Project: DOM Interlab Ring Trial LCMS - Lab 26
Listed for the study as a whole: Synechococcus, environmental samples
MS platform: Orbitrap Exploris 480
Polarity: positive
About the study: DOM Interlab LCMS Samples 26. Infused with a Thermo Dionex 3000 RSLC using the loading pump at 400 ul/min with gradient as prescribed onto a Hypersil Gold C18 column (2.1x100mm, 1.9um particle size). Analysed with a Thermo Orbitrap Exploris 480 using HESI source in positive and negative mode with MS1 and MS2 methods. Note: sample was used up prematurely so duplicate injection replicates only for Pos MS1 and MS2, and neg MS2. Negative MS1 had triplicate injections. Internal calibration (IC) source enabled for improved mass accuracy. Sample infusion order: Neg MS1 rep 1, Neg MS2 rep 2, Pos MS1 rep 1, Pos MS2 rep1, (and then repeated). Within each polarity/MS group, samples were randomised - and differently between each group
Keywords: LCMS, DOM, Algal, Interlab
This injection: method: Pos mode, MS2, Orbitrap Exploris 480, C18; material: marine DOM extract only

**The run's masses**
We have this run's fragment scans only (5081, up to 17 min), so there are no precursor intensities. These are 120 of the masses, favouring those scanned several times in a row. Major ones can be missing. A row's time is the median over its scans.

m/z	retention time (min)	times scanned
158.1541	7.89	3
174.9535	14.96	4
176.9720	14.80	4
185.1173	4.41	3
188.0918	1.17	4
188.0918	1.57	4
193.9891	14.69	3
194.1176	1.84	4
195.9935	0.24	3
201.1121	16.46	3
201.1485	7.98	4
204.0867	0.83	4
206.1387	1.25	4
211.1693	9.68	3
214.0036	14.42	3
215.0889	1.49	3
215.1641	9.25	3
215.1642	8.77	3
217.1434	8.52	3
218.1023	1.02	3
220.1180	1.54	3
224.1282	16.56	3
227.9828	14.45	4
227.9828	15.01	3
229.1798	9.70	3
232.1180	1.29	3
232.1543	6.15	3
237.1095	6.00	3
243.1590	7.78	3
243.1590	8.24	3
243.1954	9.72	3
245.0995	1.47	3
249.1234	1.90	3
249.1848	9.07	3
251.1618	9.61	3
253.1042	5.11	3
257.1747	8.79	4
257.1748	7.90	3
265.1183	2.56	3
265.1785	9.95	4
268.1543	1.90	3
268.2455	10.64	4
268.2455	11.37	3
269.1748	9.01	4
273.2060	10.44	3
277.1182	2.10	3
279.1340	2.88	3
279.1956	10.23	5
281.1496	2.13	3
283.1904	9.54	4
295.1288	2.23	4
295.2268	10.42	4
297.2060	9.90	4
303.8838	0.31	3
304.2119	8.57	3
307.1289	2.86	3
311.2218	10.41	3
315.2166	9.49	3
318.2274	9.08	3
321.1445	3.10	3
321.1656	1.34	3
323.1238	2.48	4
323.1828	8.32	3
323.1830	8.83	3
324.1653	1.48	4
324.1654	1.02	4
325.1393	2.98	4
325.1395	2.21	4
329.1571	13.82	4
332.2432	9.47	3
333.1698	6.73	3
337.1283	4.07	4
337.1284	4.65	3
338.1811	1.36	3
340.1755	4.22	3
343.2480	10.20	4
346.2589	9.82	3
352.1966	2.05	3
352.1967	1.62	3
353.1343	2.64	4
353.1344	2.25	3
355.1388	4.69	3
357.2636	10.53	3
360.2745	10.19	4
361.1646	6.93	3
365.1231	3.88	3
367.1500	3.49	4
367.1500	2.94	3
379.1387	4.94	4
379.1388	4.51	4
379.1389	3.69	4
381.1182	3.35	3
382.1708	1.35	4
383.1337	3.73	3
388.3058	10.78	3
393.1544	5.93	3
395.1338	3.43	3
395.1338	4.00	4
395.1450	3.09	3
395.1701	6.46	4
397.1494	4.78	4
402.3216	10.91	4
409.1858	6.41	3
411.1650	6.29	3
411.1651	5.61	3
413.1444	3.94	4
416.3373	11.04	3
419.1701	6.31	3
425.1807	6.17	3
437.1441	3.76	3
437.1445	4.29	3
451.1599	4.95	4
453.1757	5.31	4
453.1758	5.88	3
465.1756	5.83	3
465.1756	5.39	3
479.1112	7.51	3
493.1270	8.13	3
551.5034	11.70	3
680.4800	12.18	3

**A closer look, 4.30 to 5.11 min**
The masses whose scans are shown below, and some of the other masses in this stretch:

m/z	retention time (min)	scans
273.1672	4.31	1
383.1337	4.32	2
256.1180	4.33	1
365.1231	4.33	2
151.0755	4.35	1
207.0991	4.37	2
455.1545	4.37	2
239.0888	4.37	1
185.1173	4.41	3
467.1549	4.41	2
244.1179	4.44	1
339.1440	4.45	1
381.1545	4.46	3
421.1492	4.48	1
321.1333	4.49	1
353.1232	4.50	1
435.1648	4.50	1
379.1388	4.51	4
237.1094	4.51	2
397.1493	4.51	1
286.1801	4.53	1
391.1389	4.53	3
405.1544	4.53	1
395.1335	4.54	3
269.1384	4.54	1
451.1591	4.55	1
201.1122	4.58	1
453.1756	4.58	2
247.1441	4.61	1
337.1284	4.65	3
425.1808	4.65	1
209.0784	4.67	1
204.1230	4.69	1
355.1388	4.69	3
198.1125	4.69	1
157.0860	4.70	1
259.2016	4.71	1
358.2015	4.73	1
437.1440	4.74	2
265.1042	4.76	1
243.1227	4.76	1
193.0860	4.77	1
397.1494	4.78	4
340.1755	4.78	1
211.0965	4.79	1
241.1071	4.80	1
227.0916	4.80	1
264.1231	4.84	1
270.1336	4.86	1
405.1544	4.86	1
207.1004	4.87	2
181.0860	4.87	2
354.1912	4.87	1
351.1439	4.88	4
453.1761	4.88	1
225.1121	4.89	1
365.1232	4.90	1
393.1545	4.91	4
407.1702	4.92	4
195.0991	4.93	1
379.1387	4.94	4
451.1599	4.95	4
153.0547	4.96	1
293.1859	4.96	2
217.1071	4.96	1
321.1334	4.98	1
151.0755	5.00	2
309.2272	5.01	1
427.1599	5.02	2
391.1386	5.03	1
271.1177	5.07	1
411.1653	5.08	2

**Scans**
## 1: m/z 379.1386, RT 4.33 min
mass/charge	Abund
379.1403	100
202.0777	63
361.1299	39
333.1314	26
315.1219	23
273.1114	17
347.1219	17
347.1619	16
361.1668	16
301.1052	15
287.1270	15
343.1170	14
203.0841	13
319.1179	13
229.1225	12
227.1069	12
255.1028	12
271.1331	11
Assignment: C19H23O8+; most likely C19H22O8 as [M+H]+. No structure assigned. (p = 0.83).
Assigned peaks:
  227.1069: C15H15O2+
  229.1225: C15H17O2+
  271.1331: C17H19O3+
  273.1114: C16H17O4+
  287.1270: C17H19O4+
  315.1219: C18H19O5+
  319.1179: C17H19O6+
  343.1170: C19H19O6+
  379.1403: precursor

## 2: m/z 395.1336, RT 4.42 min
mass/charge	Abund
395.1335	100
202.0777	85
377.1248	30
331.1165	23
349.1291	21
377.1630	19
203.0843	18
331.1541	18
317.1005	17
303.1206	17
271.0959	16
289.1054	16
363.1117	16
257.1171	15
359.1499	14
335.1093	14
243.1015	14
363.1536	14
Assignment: C19H23O9+; most likely C19H22O9 as [M+H]+. No structure assigned. (p = 0.84).
Assigned peaks:
  243.1015: C15H15O3+
  257.1171: C16H17O3+
  271.0959: C16H15O4+
  349.1291: C18H21O7+
  395.1335: precursor

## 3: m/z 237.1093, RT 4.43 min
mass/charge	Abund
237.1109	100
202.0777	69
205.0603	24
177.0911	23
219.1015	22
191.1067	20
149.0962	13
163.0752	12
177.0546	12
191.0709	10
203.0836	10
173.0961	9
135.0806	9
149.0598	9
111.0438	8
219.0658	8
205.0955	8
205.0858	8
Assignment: Low-mass fragments fit 111.0438 C6H7O2+.

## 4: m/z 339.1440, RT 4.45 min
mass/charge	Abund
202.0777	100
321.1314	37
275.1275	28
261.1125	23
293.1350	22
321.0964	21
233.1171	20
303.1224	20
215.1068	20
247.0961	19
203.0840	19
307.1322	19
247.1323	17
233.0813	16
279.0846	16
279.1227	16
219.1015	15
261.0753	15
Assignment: Mass differences fit 2 H2O to 303.1224, C2H4O2 to 279.1227, CH2O2 + H2O to 275.1275.

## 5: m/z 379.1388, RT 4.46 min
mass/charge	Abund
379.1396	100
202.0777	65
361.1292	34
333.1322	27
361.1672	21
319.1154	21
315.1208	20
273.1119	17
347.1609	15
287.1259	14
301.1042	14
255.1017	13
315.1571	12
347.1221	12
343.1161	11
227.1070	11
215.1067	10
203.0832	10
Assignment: C19H23O8+; most likely C19H22O8 as [M+H]+. No structure assigned. (p = 0.83).
Assigned peaks:
  215.1067: C14H15O2+
  227.1070: C15H15O2+
  255.1017: C16H15O3+
  273.1119: C16H17O4+
  333.1322: C18H21O6+
  379.1396: precursor

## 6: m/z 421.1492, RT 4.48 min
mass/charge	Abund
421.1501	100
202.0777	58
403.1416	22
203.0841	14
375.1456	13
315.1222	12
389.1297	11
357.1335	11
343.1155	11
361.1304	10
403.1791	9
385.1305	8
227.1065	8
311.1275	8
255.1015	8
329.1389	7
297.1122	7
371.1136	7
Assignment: C21H25O9+; most likely C21H24O9 as [M+H]+. No structure assigned. (p = 0.84).
Assigned peaks:
  227.1065: C15H15O2+
  255.1015: C16H15O3+
  297.1122: C18H17O4+
  311.1275: C19H19O4+
  315.1222: C18H19O5+
  329.1389: C19H21O5+
  357.1335: C20H21O6+
  371.1136: C20H19O7+
  421.1501: precursor

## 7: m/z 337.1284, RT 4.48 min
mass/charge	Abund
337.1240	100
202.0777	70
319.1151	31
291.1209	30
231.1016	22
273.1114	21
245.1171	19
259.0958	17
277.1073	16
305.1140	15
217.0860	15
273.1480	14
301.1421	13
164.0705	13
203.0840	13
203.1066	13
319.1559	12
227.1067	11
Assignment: Mass differences fit C2H4O2 to 277.1073, CH2O2 + H2O to 273.1114.

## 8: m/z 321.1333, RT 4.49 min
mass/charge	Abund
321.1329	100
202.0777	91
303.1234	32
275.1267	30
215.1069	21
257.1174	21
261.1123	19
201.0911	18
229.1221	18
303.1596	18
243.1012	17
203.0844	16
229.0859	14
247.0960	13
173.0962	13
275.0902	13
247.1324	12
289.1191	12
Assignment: The ion is C17H21O6+. (p = 1.00).
Assigned peaks:
  173.0962: C12H13O+
  201.0911: C13H13O2+
  215.1069: C14H15O2+
  229.0859: C14H13O3+
  229.1221: C15H17O2+
  243.1012: C15H15O3+
  247.0960: C14H15O4+
  247.1324: C15H19O3+
  257.1174: C16H17O3+
  261.1123: C15H17O4+
  303.1234: C17H19O5+
  321.1329: precursor

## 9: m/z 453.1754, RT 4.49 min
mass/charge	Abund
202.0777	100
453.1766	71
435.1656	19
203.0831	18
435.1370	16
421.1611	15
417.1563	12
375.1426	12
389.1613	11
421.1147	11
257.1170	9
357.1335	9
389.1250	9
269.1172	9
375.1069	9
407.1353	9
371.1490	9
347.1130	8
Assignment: C22H29O10+; most likely C22H28O10 as [M+H]+. No structure assigned. (p = 0.83).
Assigned peaks:
  257.1170: C16H17O3+
  269.1172: C17H17O3+
  347.1130: C18H19O7+
  357.1335: C20H21O6+
  371.1490: C21H23O6+
  375.1069: C19H19O8+
  435.1656: C22H27O9+
  453.1766: precursor

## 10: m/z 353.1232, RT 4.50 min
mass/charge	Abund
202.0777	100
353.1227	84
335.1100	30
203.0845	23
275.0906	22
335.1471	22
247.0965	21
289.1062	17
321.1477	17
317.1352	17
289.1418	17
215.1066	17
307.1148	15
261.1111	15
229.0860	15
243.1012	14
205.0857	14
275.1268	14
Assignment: C17H21O8+; most likely C17H20O8 as [M+H]+. No structure assigned. (p = 0.93).
Assigned peaks:
  205.0857: C12H13O3+
  215.1066: C14H15O2+
  229.0860: C14H13O3+
  243.1012: C15H15O3+
  247.0965: C14H15O4+
  275.0906: C15H15O5+
  275.1268: C16H19O4+
  289.1062: C16H17O5+
  353.1227: precursor
Possible structures for C17H20O8 [M+H]+ (probability):
  0.14 Perenniporide d, CCc1c(OC)cc2c(c1O)C(=O)CC1(OC)OC(=O)C(O)CC21O
  0.86 something else

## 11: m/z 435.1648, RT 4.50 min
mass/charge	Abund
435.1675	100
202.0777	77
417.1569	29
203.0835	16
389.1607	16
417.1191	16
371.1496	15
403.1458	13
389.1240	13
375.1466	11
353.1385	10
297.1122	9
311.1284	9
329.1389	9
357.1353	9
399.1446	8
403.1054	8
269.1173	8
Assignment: The ion is C22H27O9+. (p = 0.98).
Assigned peaks:
  269.1173: C17H17O3+
  297.1122: C18H17O4+
  311.1284: C19H19O4+
  329.1389: C19H21O5+
  353.1385: C21H21O5+
  371.1496: C21H23O6+
  389.1240: C20H21O8+
  399.1446: C22H23O7+
  435.1675: precursor

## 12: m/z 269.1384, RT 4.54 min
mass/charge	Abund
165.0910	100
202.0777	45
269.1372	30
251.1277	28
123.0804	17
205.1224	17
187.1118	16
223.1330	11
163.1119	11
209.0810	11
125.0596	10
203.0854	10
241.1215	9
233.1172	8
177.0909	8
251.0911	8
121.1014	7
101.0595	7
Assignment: C14H21O5+; most likely C14H20O5 as [M+H]+. No structure assigned. (p = 0.93).
Assigned peaks:
  101.0595: C5H9O2+
  121.1014: C9H13+
  125.0596: C7H9O2+
  163.1119: C11H15O+
  165.0910: C10H13O2+
  177.0909: C11H13O2+
  187.1118: C13H15O+
  205.1224: C13H17O2+
  209.0810: C11H13O4+
  223.1330: C13H19O3+
  233.1172: C14H17O3+
  251.1277: C14H19O4+
  269.1372: precursor

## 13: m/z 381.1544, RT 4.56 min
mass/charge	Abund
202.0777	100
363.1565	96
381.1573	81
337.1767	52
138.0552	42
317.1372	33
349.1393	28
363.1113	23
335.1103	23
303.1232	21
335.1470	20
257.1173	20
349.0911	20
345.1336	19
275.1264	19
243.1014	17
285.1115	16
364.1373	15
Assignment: Mass differences fit 2 H2O to 345.1336, CH2O2 + H2O to 317.1372. Low-mass fragments fit 138.0552 C7H8NO2+.

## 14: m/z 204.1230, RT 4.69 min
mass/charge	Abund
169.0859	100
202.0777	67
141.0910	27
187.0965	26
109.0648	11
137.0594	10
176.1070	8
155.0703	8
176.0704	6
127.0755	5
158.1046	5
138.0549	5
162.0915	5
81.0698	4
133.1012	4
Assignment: C9H18NO4+; most likely C9H14O4 as [M+NH4]+. No structure assigned. (p = 0.90).
Assigned peaks:
  81.0698: C6H9+
  109.0648: C7H9O+
  127.0755: C7H11O2+
  137.0594: C8H9O2+
  141.0910: C8H13O2+
  155.0703: C8H11O3+
  169.0859: C9H13O3+
  187.0965: C9H15O4+

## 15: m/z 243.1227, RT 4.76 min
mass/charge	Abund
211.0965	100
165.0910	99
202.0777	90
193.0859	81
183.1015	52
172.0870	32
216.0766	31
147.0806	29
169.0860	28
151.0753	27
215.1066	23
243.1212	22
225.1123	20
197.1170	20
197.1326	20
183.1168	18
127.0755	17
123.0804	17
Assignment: C12H19O5+; most likely C12H18O5 as [M+H]+. No structure assigned. (p = 0.92).
Assigned peaks:
  127.0755: C7H11O2+
  147.0806: C10H11O+
  151.0753: C9H11O2+
  165.0910: C10H13O2+
  169.0860: C9H13O3+
  183.1015: C10H15O3+
  193.0859: C11H13O3+
  197.1170: C11H17O3+
  211.0965: C11H15O4+
  225.1123: C12H17O4+
  243.1212: precursor

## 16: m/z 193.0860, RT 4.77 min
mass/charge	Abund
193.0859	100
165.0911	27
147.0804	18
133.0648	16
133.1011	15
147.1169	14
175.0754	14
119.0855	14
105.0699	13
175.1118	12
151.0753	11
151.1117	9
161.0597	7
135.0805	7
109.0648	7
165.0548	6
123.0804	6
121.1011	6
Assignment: The ion is C11H13O3+. (p = 1.00).
Assigned peaks:
  105.0699: C8H9+
  109.0648: C7H9O+
  119.0855: C9H11+
  121.1011: C9H13+
  133.0648: C9H9O+
  135.0805: C9H11O+
  147.0804: C10H11O+
  151.0753: C9H11O2+
  161.0597: C10H9O2+
  165.0548: C9H9O3+
  165.0911: C10H13O2+
  175.0754: C11H11O2+
  193.0859: precursor

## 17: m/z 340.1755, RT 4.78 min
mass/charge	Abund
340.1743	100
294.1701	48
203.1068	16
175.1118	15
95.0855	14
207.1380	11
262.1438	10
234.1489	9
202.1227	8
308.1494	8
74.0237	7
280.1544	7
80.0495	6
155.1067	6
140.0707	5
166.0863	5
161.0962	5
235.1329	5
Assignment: C17H26NO6+; most likely C17H25NO6 as [M+H]+. No structure assigned. (p = 0.98). Likely class: Carboxylic acids and derivatives.
Assigned peaks:
  74.0237: C2H4NO2+
  80.0495: C5H6N+
  95.0855: C7H11+
  140.0707: C7H10NO2+
  155.1067: C9H15O2+
  161.0962: C11H13O+
  166.0863: C9H12NO2+
  175.1118: C12H15O+
  202.1227: C13H16NO+
  203.1068: C13H15O2+
  207.1380: C13H19O2+
  234.1489: C14H20NO2+
  235.1329: C14H19O3+
  262.1438: C15H20NO3+
  280.1544: C15H22NO4+
  294.1701: C16H24NO4+
  308.1494: C16H22NO5+
  340.1743: precursor

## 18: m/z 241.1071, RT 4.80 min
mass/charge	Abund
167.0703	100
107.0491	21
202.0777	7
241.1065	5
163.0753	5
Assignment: The ion is C12H17O5+. (p = 1.00).
Assigned peaks:
  107.0491: C7H7O+
  163.0753: C10H11O2+
  167.0703: C9H11O3+
  241.1065: precursor

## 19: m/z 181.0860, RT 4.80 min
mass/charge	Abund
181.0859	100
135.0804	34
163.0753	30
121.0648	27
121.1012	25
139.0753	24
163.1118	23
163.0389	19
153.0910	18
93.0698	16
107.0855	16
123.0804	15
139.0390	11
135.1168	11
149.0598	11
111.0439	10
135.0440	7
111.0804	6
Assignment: C10H13O3+; most likely C10H12O3 as [M+H]+. No structure assigned. (p = 0.82).
Assigned peaks:
  93.0698: C7H9+
  107.0855: C8H11+
  111.0439: C6H7O2+
  111.0804: C7H11O+
  121.0648: C8H9O+
  135.0440: C8H7O2+
  135.0804: C9H11O+
  139.0390: C7H7O3+
  139.0753: C8H11O2+
  149.0598: C9H9O2+
  153.0910: C9H13O2+
  163.0753: C10H11O2+
  181.0859: precursor

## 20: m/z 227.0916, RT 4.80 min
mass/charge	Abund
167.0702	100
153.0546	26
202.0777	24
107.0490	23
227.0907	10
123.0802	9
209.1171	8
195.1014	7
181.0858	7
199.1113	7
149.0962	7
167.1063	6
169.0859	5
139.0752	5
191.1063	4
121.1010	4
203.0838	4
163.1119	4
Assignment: The ion is C11H15O5+. (p = 1.00).
Assigned peaks:
  107.0490: C7H7O+
  121.1010: C9H13+
  139.0752: C8H11O2+
  149.0962: C10H13O+
  153.0546: C8H9O3+
  167.0702: C9H11O3+
  169.0859: C9H13O3+
  181.0858: C10H13O3+
  227.0907: precursor

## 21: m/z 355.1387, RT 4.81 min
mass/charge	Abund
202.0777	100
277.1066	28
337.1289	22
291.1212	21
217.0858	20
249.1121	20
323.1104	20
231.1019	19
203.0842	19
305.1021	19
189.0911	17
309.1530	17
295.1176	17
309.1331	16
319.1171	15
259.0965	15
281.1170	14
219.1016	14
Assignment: C17H23O8+; most likely C17H22O8 as [M+H]+. No structure assigned. (p = 0.92).
Assigned peaks:
  189.0911: C12H13O2+
  217.0858: C13H13O3+
  219.1016: C13H15O3+
  231.1019: C14H15O3+
  249.1121: C14H17O4+
  259.0965: C15H15O4+
  277.1066: C15H17O5+
  295.1176: C15H19O6+
  305.1021: C16H17O6+
  309.1331: C16H21O6+
  319.1171: C17H19O6+
  337.1289: C17H21O7+

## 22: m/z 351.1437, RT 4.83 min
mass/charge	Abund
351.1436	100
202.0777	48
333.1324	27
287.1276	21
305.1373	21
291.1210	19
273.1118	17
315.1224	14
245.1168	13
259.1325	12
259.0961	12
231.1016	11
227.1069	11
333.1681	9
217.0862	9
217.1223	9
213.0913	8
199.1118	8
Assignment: C18H23O7+; most likely C18H22O7 as [M+H]+. No structure assigned. (p = 0.86).
Assigned peaks:
  199.1118: C14H15O+
  213.0913: C14H13O2+
  217.0862: C13H13O3+
  217.1223: C14H17O2+
  227.1069: C15H15O2+
  231.1016: C14H15O3+
  245.1168: C15H17O3+
  259.0961: C15H15O4+
  259.1325: C16H19O3+
  273.1118: C16H17O4+
  287.1276: C17H19O4+
  305.1373: C17H21O5+
  315.1224: C18H19O5+
  333.1324: C18H21O6+
  351.1436: precursor

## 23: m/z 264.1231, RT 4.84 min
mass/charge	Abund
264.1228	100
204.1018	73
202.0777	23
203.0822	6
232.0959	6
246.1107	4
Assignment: The ion is C14H18NO4+. (p = 1.00).
Assigned peaks:
  204.1018: C12H14NO2+
  232.0959: C13H14NO3+
  264.1228: precursor

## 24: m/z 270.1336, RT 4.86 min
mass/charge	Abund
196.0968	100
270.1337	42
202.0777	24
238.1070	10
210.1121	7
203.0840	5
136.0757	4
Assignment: C13H20NO5+; most likely C13H19NO5 as [M+H]+. No structure assigned. (p = 0.71).
Assigned peaks:
  136.0757: C8H10NO+
  196.0968: C10H14NO3+
  210.1121: C11H16NO3+
  238.1070: C12H16NO4+
  270.1337: precursor

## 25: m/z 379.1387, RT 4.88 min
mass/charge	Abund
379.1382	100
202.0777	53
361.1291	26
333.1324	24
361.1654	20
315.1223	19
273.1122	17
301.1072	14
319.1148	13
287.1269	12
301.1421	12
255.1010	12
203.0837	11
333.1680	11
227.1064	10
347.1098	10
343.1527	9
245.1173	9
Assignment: The ion is C19H23O8+. (p = 1.00).
Assigned peaks:
  227.1064: C15H15O2+
  245.1173: C15H17O3+
  255.1010: C16H15O3+
  273.1122: C16H17O4+
  287.1269: C17H19O4+
  301.1072: C17H17O5+
  315.1223: C18H19O5+
  333.1324: C18H21O6+
  361.1291: C19H21O7+
  379.1382: precursor

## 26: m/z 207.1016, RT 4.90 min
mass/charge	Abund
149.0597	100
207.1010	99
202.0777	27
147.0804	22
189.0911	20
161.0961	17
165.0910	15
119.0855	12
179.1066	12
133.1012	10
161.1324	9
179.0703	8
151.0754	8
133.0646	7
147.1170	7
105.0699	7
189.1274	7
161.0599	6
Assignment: The ion is C12H15O3+. (p = 0.99).
Assigned peaks:
  105.0699: C8H9+
  119.0855: C9H11+
  133.0646: C9H9O+
  133.1012: C10H13+
  147.0804: C10H11O+
  149.0597: C9H9O2+
  151.0754: C9H11O2+
  161.0599: C10H9O2+
  161.0961: C11H13O+
  165.0910: C10H13O2+
  179.0703: C10H11O3+
  179.1066: C11H15O2+
  189.0911: C12H13O2+
  207.1010: precursor

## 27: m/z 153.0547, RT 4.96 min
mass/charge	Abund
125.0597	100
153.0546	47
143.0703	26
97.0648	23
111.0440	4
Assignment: The ion is C8H9O3+. (p = 1.00).
Assigned peaks:
  97.0648: C6H9O+
  111.0440: C6H7O2+
  125.0597: C7H9O2+
  153.0546: precursor

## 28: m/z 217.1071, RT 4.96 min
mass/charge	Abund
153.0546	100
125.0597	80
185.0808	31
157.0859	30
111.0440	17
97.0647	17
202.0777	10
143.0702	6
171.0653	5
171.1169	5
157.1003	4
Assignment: C10H17O5+; most likely C10H16O5 as [M+H]+. No structure assigned. (p = 0.98).
Assigned peaks:
  97.0647: C6H9O+
  111.0440: C6H7O2+
  125.0597: C7H9O2+
  143.0702: C7H11O3+
  153.0546: C8H9O3+
  157.0859: C8H13O3+
  171.0653: C8H11O4+
  185.0808: C9H13O4+
Possible structures for C10H16O5 [M+H]+ (probability):
  0.06 dimethyl 4-oxooctanedioate, COC(=O)CCCC(=O)CCC(=O)OC
  0.04 dimethyl 3-acetylhexanedioate, COC(=O)CCC(CC(=O)OC)C(C)=O
  0.90 something else

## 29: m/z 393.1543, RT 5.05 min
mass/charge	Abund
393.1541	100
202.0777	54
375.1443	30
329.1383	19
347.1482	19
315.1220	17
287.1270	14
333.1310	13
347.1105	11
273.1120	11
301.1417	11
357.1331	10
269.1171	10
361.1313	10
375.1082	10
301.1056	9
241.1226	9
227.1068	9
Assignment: C20H25O8+; most likely C20H24O8 as [M+H]+. No structure assigned. (p = 0.86).
Assigned peaks:
  227.1068: C15H15O2+
  241.1226: C16H17O2+
  269.1171: C17H17O3+
  273.1120: C16H17O4+
  287.1270: C17H19O4+
  315.1220: C18H19O5+
  329.1383: C19H21O5+
  347.1482: C19H23O6+
  357.1331: C20H21O6+
  375.1443: C20H23O7+
  393.1541: precursor

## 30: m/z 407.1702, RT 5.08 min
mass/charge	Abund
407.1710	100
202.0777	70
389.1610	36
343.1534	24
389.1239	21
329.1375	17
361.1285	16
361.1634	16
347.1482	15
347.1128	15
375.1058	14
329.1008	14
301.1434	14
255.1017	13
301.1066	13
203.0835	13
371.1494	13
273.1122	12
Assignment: The ion is C21H27O8+. (p = 0.99).
Assigned peaks:
  255.1017: C16H15O3+
  273.1122: C16H17O4+
  301.1066: C17H17O5+
  301.1434: C18H21O4+
  329.1375: C19H21O5+
  343.1534: C20H23O5+
  347.1128: C18H19O7+
  347.1482: C19H23O6+
  361.1285: C19H21O7+
  371.1494: C21H23O6+
  407.1710: precursor

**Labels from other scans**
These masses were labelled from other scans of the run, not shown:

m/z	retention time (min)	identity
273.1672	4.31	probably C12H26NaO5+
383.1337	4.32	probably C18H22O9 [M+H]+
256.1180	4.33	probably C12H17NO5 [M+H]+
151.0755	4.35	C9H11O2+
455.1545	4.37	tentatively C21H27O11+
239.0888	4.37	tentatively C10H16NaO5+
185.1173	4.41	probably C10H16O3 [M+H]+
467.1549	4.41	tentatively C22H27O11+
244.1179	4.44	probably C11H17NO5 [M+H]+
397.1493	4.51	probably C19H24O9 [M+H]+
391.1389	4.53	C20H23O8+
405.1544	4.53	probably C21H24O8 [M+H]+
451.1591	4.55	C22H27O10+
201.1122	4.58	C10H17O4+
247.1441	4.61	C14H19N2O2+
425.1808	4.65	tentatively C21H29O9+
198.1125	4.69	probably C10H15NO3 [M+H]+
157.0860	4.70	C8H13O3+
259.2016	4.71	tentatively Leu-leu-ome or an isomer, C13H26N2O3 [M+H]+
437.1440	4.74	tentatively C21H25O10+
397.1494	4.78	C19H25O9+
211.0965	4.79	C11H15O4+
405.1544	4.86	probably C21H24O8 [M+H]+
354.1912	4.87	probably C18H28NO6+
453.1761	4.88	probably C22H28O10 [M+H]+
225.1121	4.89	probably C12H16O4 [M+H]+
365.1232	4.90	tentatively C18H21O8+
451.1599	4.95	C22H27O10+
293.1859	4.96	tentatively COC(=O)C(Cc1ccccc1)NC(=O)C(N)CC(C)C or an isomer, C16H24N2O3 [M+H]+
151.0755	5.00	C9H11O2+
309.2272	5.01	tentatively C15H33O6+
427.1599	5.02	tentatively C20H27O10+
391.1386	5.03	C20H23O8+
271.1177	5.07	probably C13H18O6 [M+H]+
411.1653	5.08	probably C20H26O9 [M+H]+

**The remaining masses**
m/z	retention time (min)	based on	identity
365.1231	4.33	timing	probably [M+H-H2O]+ of the molecule that gives 383.1337 (C18H22O9)
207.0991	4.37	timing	probably [M+Na]+ of the molecule that gives 185.1173 (C10H16O3)
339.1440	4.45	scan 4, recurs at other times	unassigned (perhaps background, or a peak's tail)
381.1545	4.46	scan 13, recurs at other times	unassigned (perhaps background, or a peak's tail)
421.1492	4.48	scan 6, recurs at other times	probably C21H24O9 [M+H]+ (perhaps background, or a peak's tail)
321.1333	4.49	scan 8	C17H21O6+
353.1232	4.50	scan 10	probably C17H20O8 [M+H]+
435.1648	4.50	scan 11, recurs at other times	C22H27O9+ (perhaps background, or a peak's tail)
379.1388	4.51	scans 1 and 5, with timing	probably [M+H-H2O]+ of the molecule that gives 397.1493 (C19H24O9)
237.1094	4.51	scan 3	unassigned
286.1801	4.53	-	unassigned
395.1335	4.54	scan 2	probably C19H22O9 [M+H]+
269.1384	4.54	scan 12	probably C14H20O5 [M+H]+
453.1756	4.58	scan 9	probably C22H28O10 [M+H]+
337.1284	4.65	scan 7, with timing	probably [M+H-H2O]+ of the molecule that gives 355.1388 (C17H22O8)
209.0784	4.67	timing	probably [M+Na]+ of the molecule that gives 204.1230 (C9H14O4)
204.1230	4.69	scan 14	probably C9H14O4 [M+NH4]+
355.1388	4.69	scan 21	probably C17H22O8 [M+H]+
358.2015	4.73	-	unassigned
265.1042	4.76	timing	probably [M+Na]+ of the molecule that gives 243.1227 (C12H18O5)
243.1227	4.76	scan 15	probably C12H18O5 [M+H]+
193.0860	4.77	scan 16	C11H13O3+
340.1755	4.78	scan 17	probably C17H25NO6 [M+H]+
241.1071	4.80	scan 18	C12H17O5+
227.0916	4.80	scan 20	C11H15O5+
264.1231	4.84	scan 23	C14H18NO4+
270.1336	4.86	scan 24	probably C13H19NO5 [M+H]+
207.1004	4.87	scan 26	C12H15O3+
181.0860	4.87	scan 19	probably C10H12O3 [M+H]+
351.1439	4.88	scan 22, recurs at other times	probably C18H22O7 [M+H]+ (perhaps background, or a peak's tail)
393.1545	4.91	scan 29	probably C20H24O8 [M+H]+
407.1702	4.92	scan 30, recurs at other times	C21H27O8+ (perhaps background, or a peak's tail)
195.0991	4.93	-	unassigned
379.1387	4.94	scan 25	C19H23O8+
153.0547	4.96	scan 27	C8H9O3+
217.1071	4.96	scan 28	probably C10H16O5 [M+H]+
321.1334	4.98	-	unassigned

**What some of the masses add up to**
- At 4.32 min, 2 masses probably come from one molecule, C18H22O9: 383.1337 [M+H]+ and 365.1231 [M+H-H2O]+.
- At 4.41 min, 2 masses probably come from one molecule, C10H16O3: 185.1173 [M+H]+ and 207.0991 [M+Na]+.
- At 4.51 min, 2 masses probably come from one molecule, C19H24O9: 397.1493 [M+H]+ and 379.1388 [M+H-H2O]+.
- At 4.69 min, 2 masses probably come from one molecule, C9H14O4: 204.1230 [M+NH4]+ and 209.0784 [M+Na]+.
- At 4.69 min, 2 masses probably come from one molecule, C17H22O8: 355.1388 [M+H]+ and 337.1284 [M+H-H2O]+.
- At 4.76 min, 2 masses probably come from one molecule, C12H18O5: 243.1227 [M+H]+ and 265.1042 [M+Na]+.